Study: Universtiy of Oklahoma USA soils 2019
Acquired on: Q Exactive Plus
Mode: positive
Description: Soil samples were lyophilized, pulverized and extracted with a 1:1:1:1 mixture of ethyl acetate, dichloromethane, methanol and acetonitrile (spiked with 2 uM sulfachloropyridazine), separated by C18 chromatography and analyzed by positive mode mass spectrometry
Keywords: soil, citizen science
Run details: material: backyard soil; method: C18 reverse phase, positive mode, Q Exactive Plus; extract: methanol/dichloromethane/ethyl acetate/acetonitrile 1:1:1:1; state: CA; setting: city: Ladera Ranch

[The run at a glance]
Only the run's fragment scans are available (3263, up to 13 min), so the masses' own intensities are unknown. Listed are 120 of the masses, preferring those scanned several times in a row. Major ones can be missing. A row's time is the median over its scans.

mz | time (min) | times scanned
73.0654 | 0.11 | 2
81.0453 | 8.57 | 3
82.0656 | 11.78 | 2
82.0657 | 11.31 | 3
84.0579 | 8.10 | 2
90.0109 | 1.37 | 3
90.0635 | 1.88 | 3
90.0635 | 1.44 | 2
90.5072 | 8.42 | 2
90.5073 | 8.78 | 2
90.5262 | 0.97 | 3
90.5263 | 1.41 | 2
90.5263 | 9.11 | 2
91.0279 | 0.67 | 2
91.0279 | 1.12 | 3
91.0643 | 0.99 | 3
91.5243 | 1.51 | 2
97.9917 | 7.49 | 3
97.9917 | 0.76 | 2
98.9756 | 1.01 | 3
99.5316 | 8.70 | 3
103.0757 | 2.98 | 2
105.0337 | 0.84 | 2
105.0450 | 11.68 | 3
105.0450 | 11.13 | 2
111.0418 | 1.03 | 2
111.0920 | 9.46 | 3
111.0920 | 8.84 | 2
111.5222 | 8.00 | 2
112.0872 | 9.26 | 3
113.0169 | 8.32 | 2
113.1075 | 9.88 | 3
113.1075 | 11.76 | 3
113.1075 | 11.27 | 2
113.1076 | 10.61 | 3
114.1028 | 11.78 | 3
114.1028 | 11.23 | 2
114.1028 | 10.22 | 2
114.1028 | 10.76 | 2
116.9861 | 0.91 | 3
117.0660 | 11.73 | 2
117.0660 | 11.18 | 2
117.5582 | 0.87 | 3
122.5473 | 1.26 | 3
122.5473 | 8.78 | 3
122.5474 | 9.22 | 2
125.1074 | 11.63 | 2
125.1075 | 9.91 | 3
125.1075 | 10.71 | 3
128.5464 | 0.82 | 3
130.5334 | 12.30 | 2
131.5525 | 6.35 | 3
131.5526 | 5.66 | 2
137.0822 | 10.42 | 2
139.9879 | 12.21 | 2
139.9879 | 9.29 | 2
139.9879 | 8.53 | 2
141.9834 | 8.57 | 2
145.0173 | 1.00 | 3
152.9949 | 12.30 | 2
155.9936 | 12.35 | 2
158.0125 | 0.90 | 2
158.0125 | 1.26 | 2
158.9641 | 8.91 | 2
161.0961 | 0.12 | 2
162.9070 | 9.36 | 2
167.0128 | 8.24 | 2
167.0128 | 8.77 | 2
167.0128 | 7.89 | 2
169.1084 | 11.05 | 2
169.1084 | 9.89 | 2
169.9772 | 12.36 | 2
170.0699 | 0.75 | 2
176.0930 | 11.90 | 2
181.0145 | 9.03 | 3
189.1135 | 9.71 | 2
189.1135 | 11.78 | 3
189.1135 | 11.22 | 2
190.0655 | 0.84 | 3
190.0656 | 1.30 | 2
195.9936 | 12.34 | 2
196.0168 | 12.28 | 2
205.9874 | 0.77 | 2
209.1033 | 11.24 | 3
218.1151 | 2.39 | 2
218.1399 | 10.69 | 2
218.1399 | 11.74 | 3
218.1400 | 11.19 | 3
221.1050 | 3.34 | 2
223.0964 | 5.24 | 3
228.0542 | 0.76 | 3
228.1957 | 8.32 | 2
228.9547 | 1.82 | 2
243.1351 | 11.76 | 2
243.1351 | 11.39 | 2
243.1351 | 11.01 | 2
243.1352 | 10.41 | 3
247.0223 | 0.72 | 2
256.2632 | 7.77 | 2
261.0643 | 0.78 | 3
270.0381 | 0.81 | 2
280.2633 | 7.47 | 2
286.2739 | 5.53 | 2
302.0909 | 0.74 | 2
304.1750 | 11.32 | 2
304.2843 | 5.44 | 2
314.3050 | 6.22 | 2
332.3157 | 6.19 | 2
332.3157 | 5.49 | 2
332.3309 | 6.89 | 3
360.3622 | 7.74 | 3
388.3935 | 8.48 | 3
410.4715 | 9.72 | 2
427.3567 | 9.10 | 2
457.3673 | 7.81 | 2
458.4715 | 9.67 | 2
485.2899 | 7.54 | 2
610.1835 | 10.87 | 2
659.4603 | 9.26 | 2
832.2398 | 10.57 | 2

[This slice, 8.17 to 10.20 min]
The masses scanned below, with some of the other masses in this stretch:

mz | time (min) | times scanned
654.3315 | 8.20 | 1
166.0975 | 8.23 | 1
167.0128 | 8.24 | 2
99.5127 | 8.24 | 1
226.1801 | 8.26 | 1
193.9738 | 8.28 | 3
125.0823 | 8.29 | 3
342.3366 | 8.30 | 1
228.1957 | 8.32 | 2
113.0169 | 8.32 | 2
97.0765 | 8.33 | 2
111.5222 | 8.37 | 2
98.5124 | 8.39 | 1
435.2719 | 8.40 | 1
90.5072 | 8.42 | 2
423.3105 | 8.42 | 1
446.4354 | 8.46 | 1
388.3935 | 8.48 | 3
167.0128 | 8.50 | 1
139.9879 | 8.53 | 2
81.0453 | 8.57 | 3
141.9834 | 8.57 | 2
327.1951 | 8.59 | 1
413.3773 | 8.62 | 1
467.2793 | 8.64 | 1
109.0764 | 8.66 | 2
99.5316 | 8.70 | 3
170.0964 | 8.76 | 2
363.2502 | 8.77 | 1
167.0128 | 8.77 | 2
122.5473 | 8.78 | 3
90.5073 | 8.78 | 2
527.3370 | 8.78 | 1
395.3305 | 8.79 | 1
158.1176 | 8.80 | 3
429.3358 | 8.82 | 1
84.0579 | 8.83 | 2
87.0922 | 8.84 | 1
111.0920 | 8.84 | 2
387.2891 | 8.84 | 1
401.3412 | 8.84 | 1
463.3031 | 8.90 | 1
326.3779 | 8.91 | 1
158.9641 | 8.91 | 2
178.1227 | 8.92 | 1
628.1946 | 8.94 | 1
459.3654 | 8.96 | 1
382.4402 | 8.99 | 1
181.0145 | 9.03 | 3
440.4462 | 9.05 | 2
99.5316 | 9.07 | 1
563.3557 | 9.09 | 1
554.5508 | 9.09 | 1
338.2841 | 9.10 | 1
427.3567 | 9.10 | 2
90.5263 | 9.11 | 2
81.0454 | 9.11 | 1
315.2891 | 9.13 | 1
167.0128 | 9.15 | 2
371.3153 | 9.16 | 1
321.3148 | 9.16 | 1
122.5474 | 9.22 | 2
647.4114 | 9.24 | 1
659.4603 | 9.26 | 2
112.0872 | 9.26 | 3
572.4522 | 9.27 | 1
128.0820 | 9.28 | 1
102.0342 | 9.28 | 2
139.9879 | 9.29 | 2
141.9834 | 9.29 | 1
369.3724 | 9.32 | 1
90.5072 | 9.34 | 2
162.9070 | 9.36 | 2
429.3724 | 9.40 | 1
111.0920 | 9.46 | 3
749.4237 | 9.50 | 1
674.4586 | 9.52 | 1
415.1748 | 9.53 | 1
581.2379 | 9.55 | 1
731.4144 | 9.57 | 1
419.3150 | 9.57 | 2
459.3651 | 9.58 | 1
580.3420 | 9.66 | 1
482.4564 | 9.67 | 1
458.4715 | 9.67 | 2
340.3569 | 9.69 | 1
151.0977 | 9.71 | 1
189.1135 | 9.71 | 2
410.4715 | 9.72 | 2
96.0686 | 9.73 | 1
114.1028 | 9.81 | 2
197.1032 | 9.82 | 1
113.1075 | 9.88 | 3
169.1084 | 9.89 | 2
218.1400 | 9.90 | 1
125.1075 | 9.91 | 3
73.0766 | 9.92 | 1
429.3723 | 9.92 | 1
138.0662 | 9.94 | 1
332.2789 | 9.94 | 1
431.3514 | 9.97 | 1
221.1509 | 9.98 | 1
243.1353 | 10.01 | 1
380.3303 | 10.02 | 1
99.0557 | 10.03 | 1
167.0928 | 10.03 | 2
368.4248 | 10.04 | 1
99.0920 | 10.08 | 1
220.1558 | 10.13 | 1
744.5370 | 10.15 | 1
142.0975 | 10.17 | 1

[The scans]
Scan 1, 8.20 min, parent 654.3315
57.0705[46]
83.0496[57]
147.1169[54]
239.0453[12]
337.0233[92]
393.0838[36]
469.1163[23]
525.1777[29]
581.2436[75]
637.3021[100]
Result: Tentative composition C33H54NO8P2+. Estimated probability 0.79.
Annotated peaks: 57.0705 = C4H9+ | 83.0496 = C5H7O+ | 147.1169 = C11H15+ | 239.0453 = C4H17O7P2+ | 337.0233 = C11H15O8P2+ | 581.2436 = C29H43O8P2+ (C4H11N lost)

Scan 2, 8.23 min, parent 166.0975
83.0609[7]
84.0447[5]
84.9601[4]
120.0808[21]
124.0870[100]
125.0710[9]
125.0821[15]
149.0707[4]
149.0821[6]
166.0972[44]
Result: Likely formula C8H11N3O ([M+H]+, ion C8H12N3O+). Estimated probability 0.85.
Annotated peaks: 83.0609 = C4H7N2+ (C4H5NO lost) | 84.0447 = C4H6NO+ (C4H6N2 lost) | 124.0870 = C6H10N3+ (C2H2O lost) | 125.0710 = C6H9N2O+ (C2H3N lost) | 166.0972 = precursor

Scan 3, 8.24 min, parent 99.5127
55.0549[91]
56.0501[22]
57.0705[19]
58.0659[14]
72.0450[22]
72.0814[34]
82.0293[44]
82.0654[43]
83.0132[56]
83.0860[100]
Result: No confident match or formula.

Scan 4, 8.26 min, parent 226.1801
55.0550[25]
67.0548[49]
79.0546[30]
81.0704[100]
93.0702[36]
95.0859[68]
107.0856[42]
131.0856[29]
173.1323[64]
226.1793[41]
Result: The ion is C13H24NO2+. Estimated probability 1.00.
Annotated peaks: 55.0550 = C4H7+ | 67.0548 = C5H7+ | 79.0546 = C6H7+ | 81.0704 = C6H9+ | 93.0702 = C7H9+ | 95.0859 = C7H11+ | 107.0856 = C8H11+ | 131.0856 = C10H11+ | 173.1323 = C13H17+ (2 H2O + NH3 lost) | 226.1793 = precursor

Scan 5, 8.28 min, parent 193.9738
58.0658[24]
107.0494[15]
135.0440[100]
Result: Unknown.

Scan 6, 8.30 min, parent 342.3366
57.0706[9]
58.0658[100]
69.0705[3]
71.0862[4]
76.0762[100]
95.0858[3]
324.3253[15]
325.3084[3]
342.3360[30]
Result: Likely formula C21H43NO2 ([M+H]+, ion C21H44NO2+). Estimated probability 0.99. Likely class: Fatty Acyls.
Annotated peaks: 57.0706 = C4H9+ | 58.0658 = C3H8N+ | 76.0762 = C3H10NO+ | 342.3360 = precursor
Candidates for C21H43NO2 [M+H]+, with the chance of each: N-(2-hydroxypropyl)octadecanamide, CCCCCCCCCCCCCCCCCC(=O)NCC(C)O, p=48% | other, p=52%

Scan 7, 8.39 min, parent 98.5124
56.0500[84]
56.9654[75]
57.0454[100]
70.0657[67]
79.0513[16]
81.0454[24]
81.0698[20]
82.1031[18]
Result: No confident match or formula.

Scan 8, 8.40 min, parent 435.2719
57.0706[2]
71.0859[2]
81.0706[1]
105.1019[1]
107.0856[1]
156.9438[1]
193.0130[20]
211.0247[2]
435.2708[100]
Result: Low-mass fragments fit 107.0856 C8H11+, 105.1019 C4H13N2O+, 71.0859 C5H11+. Candidate ion formulas, none certain: C23H40NaO6+ 0.11.

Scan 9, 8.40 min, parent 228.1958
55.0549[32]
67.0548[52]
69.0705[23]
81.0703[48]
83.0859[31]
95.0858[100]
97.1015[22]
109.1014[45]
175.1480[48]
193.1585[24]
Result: The ion is C13H26NO2+. Estimated probability 1.00.
Annotated peaks: 55.0549 = C4H7+ | 67.0548 = C5H7+ | 69.0705 = C5H9+ | 81.0703 = C6H9+ | 83.0859 = C6H11+ | 95.0858 = C7H11+ | 97.1015 = C7H13+ | 109.1014 = C8H13+ | 175.1480 = C13H19+ (2 H2O + NH3 lost) | 193.1585 = C13H21O+ (H2O + NH3 lost)

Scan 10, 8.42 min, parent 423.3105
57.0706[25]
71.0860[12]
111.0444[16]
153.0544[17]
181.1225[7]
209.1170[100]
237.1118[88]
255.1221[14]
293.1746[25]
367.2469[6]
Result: Likely formula C25H42O5 ([M+H]+, ion C25H43O5+). Estimated probability 0.84.
Annotated peaks: 57.0706 = C4H9+ | 71.0860 = C5H11+ | 111.0444 = C6H7O2+ | 153.0544 = C8H9O3+ | 181.1225 = C11H17O2+ | 209.1170 = C12H17O3+ | 237.1118 = C13H17O4+ | 293.1746 = C17H25O4+

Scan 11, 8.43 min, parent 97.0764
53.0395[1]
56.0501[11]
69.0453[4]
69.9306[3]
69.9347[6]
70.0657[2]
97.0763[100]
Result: Tentative composition C5H9N2+. Estimated probability 0.81.
Annotated peaks: 53.0395 = C4H5+ (CH4N2 lost) | 56.0501 = C3H6N+ (C2H3N lost) | 69.0453 = C3H5N2+ (C2H4 lost) | 70.0657 = C4H8N+ (HCN lost) | 97.0763 = precursor

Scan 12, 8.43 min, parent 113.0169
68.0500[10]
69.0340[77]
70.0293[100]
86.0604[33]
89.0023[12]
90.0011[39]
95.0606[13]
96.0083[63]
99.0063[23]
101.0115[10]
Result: Unknown.

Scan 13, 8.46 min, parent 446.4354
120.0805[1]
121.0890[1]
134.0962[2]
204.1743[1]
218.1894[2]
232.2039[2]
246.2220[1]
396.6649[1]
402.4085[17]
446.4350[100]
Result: Tentative composition C30H56NO+.

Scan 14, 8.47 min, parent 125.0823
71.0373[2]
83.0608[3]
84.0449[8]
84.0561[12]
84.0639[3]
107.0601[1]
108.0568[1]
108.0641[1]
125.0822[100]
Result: Low-mass fragments fit 84.0561 C3H6N3+, 84.0449 C4H6NO+, 83.0608 C4H7N2+. Possible markers: 84.0449 (glutamate or glutamine fragment).

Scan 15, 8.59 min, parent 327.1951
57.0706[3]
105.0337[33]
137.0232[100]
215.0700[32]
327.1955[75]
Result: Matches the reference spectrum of Octabenzone. Formula C21H26O3, ion [M+H]+, structure C(CCCC)CCCOc1ccc(C(=O)c2ccccc2)c(O)c1. Compound class: Benzene and substituted derivatives.
Annotated peaks: 57.0706 = C4H9+ (piece *CCCC) | 105.0337 = C7H5O+ benzoyl | 137.0232 = C7H5O3+ | 215.0700 = C13H11O3+ (piece *Oc1ccc(C(=O)c2ccccc2)c(O)c1) | 327.1955 = precursor

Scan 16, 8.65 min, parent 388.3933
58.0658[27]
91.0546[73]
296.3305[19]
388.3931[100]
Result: N-Benzyldimethylstearyl ammonium, CCCCCCCCCCCCCCCCCC[N+](C)(C)Cc1ccccc1 or a close isomer (C27H50N, [M]+). Estimated probability 0.97. Likely class: Benzene and substituted derivatives.
Annotated peaks: 58.0658 = C3H8N+ | 91.0546 = C7H7+ | 388.3931 = precursor

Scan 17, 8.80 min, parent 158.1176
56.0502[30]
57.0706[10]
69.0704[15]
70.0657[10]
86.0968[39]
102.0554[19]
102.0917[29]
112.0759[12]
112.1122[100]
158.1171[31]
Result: Likely formula C8H15NO2 ([M+H]+, ion C8H16NO2+). Estimated probability 0.86.
Annotated peaks: 56.0502 = C3H6N+ | 57.0706 = C4H9+ | 69.0704 = C5H9+ (C3H7NO2 lost) | 70.0657 = C4H8N+ (C4H8O2 lost) | 86.0968 = C5H12N+ (C3H4O2 lost) | 102.0554 = C4H8NO2+ (C4H8 lost) | 102.0917 = C5H12NO+ (C3H4O lost) | 112.0759 = C6H10NO+ (C2H6O lost) | 112.1122 = C7H14N+ (CH2O2 lost) | 158.1171 = precursor
Candidates for C8H15NO2 [M+H]+, with the chance of each: 2-(ethenylamino)-4-methylpentanoic acid, C=CNC(CC(C)C)C(=O)O, p=13% | 2-methyl-4-(2-methylpropyl)-1,3-oxazolidin-5-one, CC(C)CC1NC(C)OC1=O, p=4% | other, p=83%

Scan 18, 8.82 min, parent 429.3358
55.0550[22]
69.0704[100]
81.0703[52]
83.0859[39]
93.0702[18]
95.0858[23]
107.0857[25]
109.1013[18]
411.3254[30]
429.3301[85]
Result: Formula C28H44O3, ion [M+H]+. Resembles Ergosterol peroxide (CC(C)C(C)C=CC(C)C1CCC2C1(C)CCC1C23C=CC2(CC(O)CCC12C)OO3) but not peak for peak; possibly an isomer. Belongs to Lipids and lipid-like molecules > Steroids and steroid derivatives.
Annotated peaks: 55.0550 = C4H7+ | 69.0704 = C5H9+ | 81.0703 = C6H9+ | 83.0859 = C6H11+ | 93.0702 = C7H9+ | 95.0858 = C7H11+ | 107.0857 = C8H11+ | 109.1013 = C8H13+ | 411.3254 = C28H43O2+ (H2O lost)

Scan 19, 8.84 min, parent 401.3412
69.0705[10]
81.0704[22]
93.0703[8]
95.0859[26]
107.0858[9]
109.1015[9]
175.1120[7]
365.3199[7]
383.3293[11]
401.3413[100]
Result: Likely formula C27H44O2 ([M+H]+, ion C27H45O2+). Estimated probability 0.82.
Annotated peaks: 69.0705 = C5H9+ | 81.0704 = C6H9+ | 93.0703 = C7H9+ | 95.0859 = C7H11+ | 107.0858 = C8H11+ | 109.1015 = C8H13+ | 175.1120 = C12H15O+ | 365.3199 = C27H41+ (2 H2O lost) | 401.3413 = precursor
Candidates for C27H44O2 [M+H]+, with the chance of each: 5alpha-Cholestane-3,6-dione, CC(C)CCCC(C)C1CCC2C3CC(=O)C4CC(=O)CCC4(C)C3CCC12C, p=14% | CC(C)CCCC(C)C1CCC2C3CCC4(O)C(=O)C=CCC4(C)C3CCC12C, p=7% | CC(C)CCCC(C)C1CCC2C3C(C=O)=C4CC(O)CCC4(C)C3CCC12C, p=4% | alfacalcidol, C=C1C(=CC=C2CCCC3(C)C2CCC3C(C)CCCC(C)C)CC(O)CC1O, p=4% | CC(C)CCCC(C)C1CCC2C3CCC45OC4C(=O)CCC5(C)C3CCC12C, p=3% | other, p=68%

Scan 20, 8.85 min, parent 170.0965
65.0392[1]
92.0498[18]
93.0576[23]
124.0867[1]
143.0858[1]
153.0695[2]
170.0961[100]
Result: [M+H]+ of Diphenylamine (C12H11N); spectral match. c1ccc(Nc2ccccc2)cc1. Compound class: Benzene and substituted derivatives.
Annotated peaks: 65.0392 = C5H5+ | 92.0498 = C6H6N+ (piece *Nc1ccccc1) | 93.0576 = C6H7N+• | 143.0858 = C11H11+ (HCN lost) | 153.0695 = C12H9+ (NH3 lost) | 170.0961 = precursor

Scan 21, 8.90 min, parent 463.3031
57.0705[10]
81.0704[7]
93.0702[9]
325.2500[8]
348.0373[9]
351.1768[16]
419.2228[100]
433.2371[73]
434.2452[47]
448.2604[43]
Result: Low-mass fragments fit 93.0702 C7H9+, 81.0704 C6H9+, 57.0705 C4H9+.

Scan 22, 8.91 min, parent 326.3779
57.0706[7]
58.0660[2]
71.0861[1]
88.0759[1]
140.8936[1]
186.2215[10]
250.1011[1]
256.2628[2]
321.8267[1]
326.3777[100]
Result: Likely Didecyl-dimethylammonium, CCCCCCCCCC[N+](C)(C)CCCCCCCCCC or a close isomer (C22H48N, [M]+). Estimated probability 0.79. Likely class: Organonitrogen compounds.
Annotated peaks: 57.0706 = C4H9+ | 58.0660 = C3H8N+ | 71.0861 = C5H11+ | 186.2215 = C12H28N+ | 326.3777 = precursor
Candidates for C22H48N [M]+, with the chance of each: Didecyl-dimethylammonium, CCCCCCCCCC[N+](C)(C)CCCCCCCCCC, p=47% | other, p=53%

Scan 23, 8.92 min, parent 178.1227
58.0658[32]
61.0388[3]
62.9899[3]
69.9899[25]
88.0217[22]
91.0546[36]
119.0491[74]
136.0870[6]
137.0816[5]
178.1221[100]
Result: The ion is C11H16NO+. Estimated probability 1.00.
Annotated peaks: 58.0658 = C3H8N+ | 91.0546 = C7H7+ (C4H9NO lost) | 119.0491 = C8H7O+ (C3H9N lost) | 178.1221 = precursor
Candidates for C11H16NO [M]+, with the chance of each: trimethyl(phenacyl)azanium, C[N+](C)(C)CC(=O)c1ccccc1, p=30% | (4-formylphenyl)methyl-trimethylazanium, C[N+](C)(C)Cc1ccc(C=O)cc1, p=7% | trimethyl-(2-oxo-1-phenylethyl)azanium, C[N+](C)(C)C(C=O)c1ccccc1, p=4% | other, p=59%

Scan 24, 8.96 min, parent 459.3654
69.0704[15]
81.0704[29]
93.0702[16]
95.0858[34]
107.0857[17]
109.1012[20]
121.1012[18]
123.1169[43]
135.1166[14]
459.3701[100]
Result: Candidate ion formulas, none certain: C30H51OS+ 0.84. Assuming C30H51OS+: assigned product ions: 135.1166 C10H15+, 123.1169 C9H15+, 121.1012 C9H13+, 109.1012 C8H13+, 107.0857 C8H11+, 95.0858 C7H11+, 93.0702 C7H9+, 81.0704 C6H9+, 69.0704 C5H9+.

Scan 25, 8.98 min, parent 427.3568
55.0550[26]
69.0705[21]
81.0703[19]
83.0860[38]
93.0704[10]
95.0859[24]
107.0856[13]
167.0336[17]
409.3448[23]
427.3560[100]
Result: Likely formula C29H46O2 ([M+H]+, ion C29H47O2+). Estimated probability 0.92.
Annotated peaks: 55.0550 = C4H7+ | 69.0705 = C5H9+ | 81.0703 = C6H9+ | 83.0860 = C6H11+ | 93.0704 = C7H9+ | 95.0859 = C7H11+ | 107.0856 = C8H11+ | 427.3560 = precursor
Candidates for C29H46O2 [M+H]+, with the chance of each: 6-Hydroxystigmasta-4,22-dien-3-one, CCC(C=CC(C)C1CCC2C3CC(O)C4=CC(=O)CCC4(C)C3CCC12C)C(C)C, p=10% | 7-Oxostigmasterol, CCC(C=CC(C)C1CCC2C3C(=O)C=C4CC(O)CCC4(C)C3CCC12C)C(C)C, p=10% | CCC(C=CC(C)C1CCC2C3CC(=O)C4CC5OC5CC4(C)C3CCC12C)C(C)C, p=7% | CCC(C=CC(C)C1CCC2C3CC=C4CC(O)CC(=O)C4(C)C3CCC12C)C(C)C, p=4% | other, p=69%

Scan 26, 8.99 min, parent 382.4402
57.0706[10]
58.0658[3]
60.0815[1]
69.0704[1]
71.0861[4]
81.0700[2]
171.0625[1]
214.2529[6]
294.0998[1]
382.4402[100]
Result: Likely formula C26H56N ([M]+, ion C26H56N+). Estimated probability 0.85. Likely class: Organonitrogen compounds.
Annotated peaks: 57.0706 = C4H9+ | 58.0658 = C3H8N+ | 60.0815 = C3H10N+ | 69.0704 = C5H9+ | 71.0861 = C5H11+ | 214.2529 = C14H32N+ | 382.4402 = precursor

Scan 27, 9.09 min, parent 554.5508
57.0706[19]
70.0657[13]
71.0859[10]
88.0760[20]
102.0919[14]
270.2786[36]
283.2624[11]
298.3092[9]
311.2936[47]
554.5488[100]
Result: The ion is C35H72NO3+.

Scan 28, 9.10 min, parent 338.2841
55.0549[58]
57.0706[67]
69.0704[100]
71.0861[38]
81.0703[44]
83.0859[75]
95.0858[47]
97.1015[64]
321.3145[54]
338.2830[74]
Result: Low-mass fragments fit 97.1015 C7H13+, 95.0858 C7H11+, 83.0859 C6H11+, 81.0703 C6H9+, 71.0861 C5H11+, 69.0704 C5H9+.

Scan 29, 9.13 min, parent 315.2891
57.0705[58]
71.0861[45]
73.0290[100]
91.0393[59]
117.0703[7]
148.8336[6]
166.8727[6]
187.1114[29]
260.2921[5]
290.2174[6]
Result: Likely formula C19H38O3 ([M+H]+, ion C19H39O3+). Estimated probability 0.97.
Annotated peaks: 57.0705 = C4H9+ | 71.0861 = C5H11+ | 73.0290 = C3H5O2+ | 91.0393 = C3H7O3+
Candidates for C19H38O3 [M+H]+, with the chance of each: hexadecyl 3-hydroxypropanoate, CCCCCCCCCCCCCCCCOC(=O)CCO, p=21% | hexadecyl 2-hydroxypropanoate, CCCCCCCCCCCCCCCCOC(=O)C(C)O, p=6% | other, p=73%

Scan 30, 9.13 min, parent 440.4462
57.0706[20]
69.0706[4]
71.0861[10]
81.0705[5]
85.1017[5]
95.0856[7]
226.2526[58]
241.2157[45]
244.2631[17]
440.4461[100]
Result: Likely formula C28H57NO2 ([M+H]+, ion C28H58NO2+). Estimated probability 0.99. Likely class: Fatty Acyls.
Annotated peaks: 57.0706 = C4H9+ | 69.0706 = C5H9+ | 71.0861 = C5H11+ | 81.0705 = C6H9+ | 85.1017 = C6H13+ | 95.0856 = C7H11+ | 226.2526 = C15H32N+ | 241.2157 = C15H29O2+ | 244.2631 = C15H34NO+ | 440.4461 = precursor

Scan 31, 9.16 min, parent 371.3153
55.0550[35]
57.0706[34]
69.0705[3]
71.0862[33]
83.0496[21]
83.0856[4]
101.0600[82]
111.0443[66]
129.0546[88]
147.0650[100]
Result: Neutral formula C22H42O4 ([M+H]+); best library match Di(2-ethylhexyl) adipate, SMILES CCCCC(CC)COC(=O)CCCCC(=O)OCC(CC)CCCC.
Annotated peaks: 55.0550 = C4H7+ | 57.0706 = C4H9+ (piece *CCCC) | 71.0862 = C5H11+ | 83.0496 = C5H7O+ | 101.0600 = C5H9O2+ | 111.0443 = C6H7O2+ | 129.0546 = C6H9O3+ | 147.0650 = C6H11O4+

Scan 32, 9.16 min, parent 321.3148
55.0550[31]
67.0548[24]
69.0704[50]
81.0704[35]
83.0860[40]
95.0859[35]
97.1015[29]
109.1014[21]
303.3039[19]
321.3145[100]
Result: The ion is C22H41O+. Estimated probability 1.00. Likely class: Fatty Acyls.
Annotated peaks: 55.0550 = C4H7+ | 67.0548 = C5H7+ | 69.0704 = C5H9+ | 81.0704 = C6H9+ | 83.0860 = C6H11+ | 95.0859 = C7H11+ | 97.1015 = C7H13+ | 109.1014 = C8H13+ | 321.3145 = precursor

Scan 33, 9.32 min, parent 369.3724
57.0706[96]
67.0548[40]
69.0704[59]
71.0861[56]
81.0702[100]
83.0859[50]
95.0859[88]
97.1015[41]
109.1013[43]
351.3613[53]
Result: Likely formula C24H48O2 ([M+H]+, ion C24H49O2+). Estimated probability 0.86.
Annotated peaks: 57.0706 = C4H9+ | 67.0548 = C5H7+ | 69.0704 = C5H9+ | 71.0861 = C5H11+ | 81.0702 = C6H9+ | 83.0859 = C6H11+ | 95.0859 = C7H11+ | 97.1015 = C7H13+ | 109.1013 = C8H13+

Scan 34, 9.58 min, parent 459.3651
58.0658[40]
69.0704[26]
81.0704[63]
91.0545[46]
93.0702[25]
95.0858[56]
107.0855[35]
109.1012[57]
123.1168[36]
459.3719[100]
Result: Low-mass fragments fit 123.1168 C9H15+, 109.1012 C8H13+, 107.0855 C8H11+, 95.0858 C7H11+, 93.0702 C7H9+, 91.0545 C7H7+, 81.0704 C6H9+, 69.0704 C5H9+, 58.0658 C3H8N+. Possible markers: 91.0545 (benzyl or tropylium).

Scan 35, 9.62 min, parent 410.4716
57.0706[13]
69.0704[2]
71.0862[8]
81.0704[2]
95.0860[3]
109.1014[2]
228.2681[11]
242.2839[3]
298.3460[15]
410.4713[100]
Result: The ion is C28H60N+. Estimated probability 0.99. Likely class: Organonitrogen compounds.
Annotated peaks: 57.0706 = C4H9+ | 69.0704 = C5H9+ | 71.0862 = C5H11+ | 228.2681 = C15H34N+ | 242.2839 = C16H36N+ | 410.4713 = precursor

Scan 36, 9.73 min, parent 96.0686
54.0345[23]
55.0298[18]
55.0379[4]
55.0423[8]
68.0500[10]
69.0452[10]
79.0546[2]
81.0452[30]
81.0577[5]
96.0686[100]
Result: Low-mass fragments fit 81.0452 C4H5N2+, 69.0452 C3H5N2+, 68.0500 C4H6N+.

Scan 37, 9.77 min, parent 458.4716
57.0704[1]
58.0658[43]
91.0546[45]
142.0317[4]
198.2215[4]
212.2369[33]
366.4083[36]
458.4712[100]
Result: [M]+ of C32H60N; a weak lead is benzyl-didodecyl-methylazanium, CCCCCCCCCCCC[N+](C)(CCCCCCCCCCCC)Cc1ccccc1 or something close to it. Estimated probability 0.54. Likely class: Benzene and substituted derivatives.
Annotated peaks: 58.0658 = C3H8N+ | 91.0546 = C7H7+ | 198.2215 = C13H28N+ | 212.2369 = C14H30N+ | 458.4712 = precursor

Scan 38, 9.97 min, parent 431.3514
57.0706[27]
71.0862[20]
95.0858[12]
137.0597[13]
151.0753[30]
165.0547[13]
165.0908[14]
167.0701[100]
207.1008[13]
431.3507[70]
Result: Likely formula C28H46O3 ([M+H]+, ion C28H47O3+). Estimated probability 0.73.
Annotated peaks: 57.0706 = C4H9+ | 71.0862 = C5H11+ | 95.0858 = C7H11+ | 137.0597 = C8H9O2+ | 151.0753 = C9H11O2+ | 165.0547 = C9H9O3+ | 165.0908 = C10H13O2+ | 167.0701 = C9H11O3+ | 431.3507 = precursor
Candidates for C28H46O3 [M+H]+, with the chance of each: CC(=CCC1=C(O)C(C)=C(C)C(=O)C1=O)CCCC(C)CCCC(C)CCCC(C)C, p=25% | CC1=C(C)C2=C(CCC(C)(CCCC(C)CCCC(C)CCCC(C)C)O2)C(=O)C1=O, p=19% | 2-hexadecyl-2,7,8-trimethyl-3,4-dihydrochromene-5,6-dione, CCCCCCCCCCCCCCCCC1(C)CCC2=C(O1)C(C)=C(C)C(=O)C2=O, p=3% | other, p=53%

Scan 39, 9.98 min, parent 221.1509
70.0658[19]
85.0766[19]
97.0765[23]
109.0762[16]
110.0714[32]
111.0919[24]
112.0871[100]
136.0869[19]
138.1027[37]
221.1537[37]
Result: Likely formula C10H16N6 ([M+H]+, ion C10H17N6+). Estimated probability 0.82.
Annotated peaks: 70.0658 = C4H8N+ | 85.0766 = C4H9N2+ | 97.0765 = C5H9N2+ | 109.0762 = C6H9N2+ | 110.0714 = C5H8N3+ | 111.0919 = C6H11N2+ | 112.0871 = C5H10N3+ | 136.0869 = C7H10N3+ (C3H7N3 lost) | 138.1027 = C7H12N3+ (C3H5N3 lost) | 221.1537 = precursor

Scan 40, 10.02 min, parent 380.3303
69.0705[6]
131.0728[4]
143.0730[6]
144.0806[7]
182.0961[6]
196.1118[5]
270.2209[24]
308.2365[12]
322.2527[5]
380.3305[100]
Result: Low-mass fragments fit 144.0806 C10H10N+, 69.0705 C5H9+.

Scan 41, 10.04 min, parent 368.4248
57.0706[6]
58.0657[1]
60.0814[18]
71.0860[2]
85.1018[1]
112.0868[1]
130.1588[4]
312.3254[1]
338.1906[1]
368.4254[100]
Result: Likely docosyl(trimethyl)azanium, CCCCCCCCCCCCCCCCCCCCCC[N+](C)(C)C or a close isomer (C25H54N, [M]+). Estimated probability 0.76. Likely class: Organonitrogen compounds.
Annotated peaks: 57.0706 = C4H9+ | 58.0657 = C3H8N+ | 60.0814 = C3H10N+ | 71.0860 = C5H11+ | 85.1018 = C6H13+ | 130.1588 = C8H20N+ | 368.4254 = precursor

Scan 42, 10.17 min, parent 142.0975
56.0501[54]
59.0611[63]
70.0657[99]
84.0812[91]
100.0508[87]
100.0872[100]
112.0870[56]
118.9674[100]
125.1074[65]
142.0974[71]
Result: The ion is C6H12N3O+. Estimated probability 0.93.
Annotated peaks: 56.0501 = C3H6N+ (C3H6N2O lost) | 59.0611 = C2H7N2+ (C4H5NO lost) | 70.0657 = C4H8N+ (C2H4N2O lost) | 84.0812 = C5H10N+ (CH2N2O lost) | 100.0508 = C3H6N3O+ (C3H6 lost) | 100.0872 = C4H10N3+ (C2H2O lost) | 112.0870 = C5H10N3+ (CH2O lost) | 142.0974 = precursor

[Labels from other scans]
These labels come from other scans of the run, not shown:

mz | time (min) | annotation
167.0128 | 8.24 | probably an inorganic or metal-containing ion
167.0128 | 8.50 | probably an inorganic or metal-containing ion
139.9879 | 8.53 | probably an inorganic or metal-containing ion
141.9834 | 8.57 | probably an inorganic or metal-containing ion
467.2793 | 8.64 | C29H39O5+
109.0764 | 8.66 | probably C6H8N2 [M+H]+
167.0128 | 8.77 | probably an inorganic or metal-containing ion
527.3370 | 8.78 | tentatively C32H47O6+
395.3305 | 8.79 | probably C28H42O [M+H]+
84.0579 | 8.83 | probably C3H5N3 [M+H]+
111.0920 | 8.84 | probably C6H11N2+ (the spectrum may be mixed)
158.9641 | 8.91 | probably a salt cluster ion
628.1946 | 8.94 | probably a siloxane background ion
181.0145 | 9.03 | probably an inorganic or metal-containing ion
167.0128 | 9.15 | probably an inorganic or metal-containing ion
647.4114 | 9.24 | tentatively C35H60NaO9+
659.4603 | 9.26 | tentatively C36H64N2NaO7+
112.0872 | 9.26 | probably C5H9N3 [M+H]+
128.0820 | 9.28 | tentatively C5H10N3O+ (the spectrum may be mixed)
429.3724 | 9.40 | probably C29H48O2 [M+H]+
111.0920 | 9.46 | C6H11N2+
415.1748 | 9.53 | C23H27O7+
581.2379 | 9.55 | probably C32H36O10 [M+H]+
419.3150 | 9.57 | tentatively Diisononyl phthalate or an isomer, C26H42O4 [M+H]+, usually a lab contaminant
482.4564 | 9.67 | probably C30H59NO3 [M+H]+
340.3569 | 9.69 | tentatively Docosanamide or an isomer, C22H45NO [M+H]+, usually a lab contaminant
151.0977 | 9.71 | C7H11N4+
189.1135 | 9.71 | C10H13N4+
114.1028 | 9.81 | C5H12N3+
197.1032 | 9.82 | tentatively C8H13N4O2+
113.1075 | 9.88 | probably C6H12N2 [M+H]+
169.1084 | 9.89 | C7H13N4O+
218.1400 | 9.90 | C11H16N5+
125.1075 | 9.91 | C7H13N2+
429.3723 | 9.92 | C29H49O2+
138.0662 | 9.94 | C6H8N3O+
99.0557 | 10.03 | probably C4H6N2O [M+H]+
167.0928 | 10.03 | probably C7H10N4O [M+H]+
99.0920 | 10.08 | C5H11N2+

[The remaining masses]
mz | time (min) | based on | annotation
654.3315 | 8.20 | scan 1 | tentatively C33H54NO8P2+
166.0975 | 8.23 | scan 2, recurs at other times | probably C8H11N3O [M+H]+ (perhaps background, or a peak's tail)
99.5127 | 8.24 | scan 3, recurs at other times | not assigned (perhaps background, or a peak's tail)
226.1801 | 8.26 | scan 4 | C13H24NO2+
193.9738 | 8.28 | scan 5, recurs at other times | not assigned (perhaps background, or a peak's tail)
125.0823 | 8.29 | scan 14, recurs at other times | not assigned (perhaps background, or a peak's tail)
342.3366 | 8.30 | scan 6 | probably C21H43NO2 [M+H]+
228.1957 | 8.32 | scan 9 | C13H26NO2+
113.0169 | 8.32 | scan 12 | not assigned
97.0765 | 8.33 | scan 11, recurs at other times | tentatively C5H9N2+ (perhaps background, or a peak's tail)
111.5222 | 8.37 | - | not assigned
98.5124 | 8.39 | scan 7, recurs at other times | not assigned (perhaps background, or a peak's tail)
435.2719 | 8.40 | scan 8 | not assigned
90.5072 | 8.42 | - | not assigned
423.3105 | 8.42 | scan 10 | probably C25H42O5 [M+H]+
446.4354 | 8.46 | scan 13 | tentatively C30H56NO+
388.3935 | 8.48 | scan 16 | N-Benzyldimethylstearyl ammonium or an isomer, C27H50N [M]+, usually a lab contaminant
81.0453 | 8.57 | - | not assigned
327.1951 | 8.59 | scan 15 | putatively Octabenzone, C21H26O3 [M+H]+, usually a lab contaminant
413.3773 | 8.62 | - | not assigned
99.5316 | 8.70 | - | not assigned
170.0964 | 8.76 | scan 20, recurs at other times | putatively Diphenylamine, C12H11N [M+H]+ (perhaps background, or a peak's tail)
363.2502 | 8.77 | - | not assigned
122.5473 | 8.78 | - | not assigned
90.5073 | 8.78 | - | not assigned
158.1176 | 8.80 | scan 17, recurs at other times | probably C8H15NO2 [M+H]+ (perhaps background, or a peak's tail)
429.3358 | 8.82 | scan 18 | tentatively Ergosterol peroxide or an isomer, C28H44O3 [M+H]+
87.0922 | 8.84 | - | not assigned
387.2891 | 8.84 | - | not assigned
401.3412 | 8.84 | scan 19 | probably C27H44O2 [M+H]+
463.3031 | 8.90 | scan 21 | not assigned
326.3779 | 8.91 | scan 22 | likely Didecyl-dimethylammonium or an isomer, C22H48N [M]+, usually a lab contaminant
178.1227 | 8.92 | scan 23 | C11H16NO+
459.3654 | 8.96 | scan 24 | not assigned
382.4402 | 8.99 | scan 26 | probably C26H56N [M]+
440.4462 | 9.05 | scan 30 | probably C28H57NO2 [M+H]+
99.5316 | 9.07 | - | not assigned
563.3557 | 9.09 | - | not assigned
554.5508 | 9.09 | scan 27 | probably C35H72NO3+
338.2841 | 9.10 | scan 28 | not assigned
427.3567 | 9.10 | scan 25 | probably C29H46O2 [M+H]+
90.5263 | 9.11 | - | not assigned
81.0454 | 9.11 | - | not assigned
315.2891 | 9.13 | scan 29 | probably C19H38O3 [M+H]+
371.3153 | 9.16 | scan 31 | putatively Di(2-ethylhexyl) adipate, C22H42O4 [M+H]+, usually a lab contaminant
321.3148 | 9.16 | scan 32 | C22H41O+
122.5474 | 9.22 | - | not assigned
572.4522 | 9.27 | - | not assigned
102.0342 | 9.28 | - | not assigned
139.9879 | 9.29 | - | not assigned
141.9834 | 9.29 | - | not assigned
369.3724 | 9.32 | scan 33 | probably C24H48O2 [M+H]+
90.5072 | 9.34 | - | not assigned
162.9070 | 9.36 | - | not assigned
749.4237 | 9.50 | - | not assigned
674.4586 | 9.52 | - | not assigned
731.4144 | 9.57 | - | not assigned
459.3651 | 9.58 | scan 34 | not assigned
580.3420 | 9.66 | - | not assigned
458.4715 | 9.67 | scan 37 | tentatively benzyl-didodecyl-methylazanium or an isomer, C32H60N [M]+, usually a lab contaminant
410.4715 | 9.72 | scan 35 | C28H60N+
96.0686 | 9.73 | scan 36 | not assigned
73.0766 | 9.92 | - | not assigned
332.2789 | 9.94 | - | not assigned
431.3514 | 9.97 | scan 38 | probably C28H46O3 [M+H]+
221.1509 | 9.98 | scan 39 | probably C10H16N6 [M+H]+
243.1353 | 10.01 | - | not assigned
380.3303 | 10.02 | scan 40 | not assigned
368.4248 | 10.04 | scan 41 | likely docosyl(trimethyl)azanium or an isomer, C25H54N [M]+, usually a lab contaminant
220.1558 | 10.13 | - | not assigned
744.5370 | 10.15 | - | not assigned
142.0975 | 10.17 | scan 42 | C6H12N3O+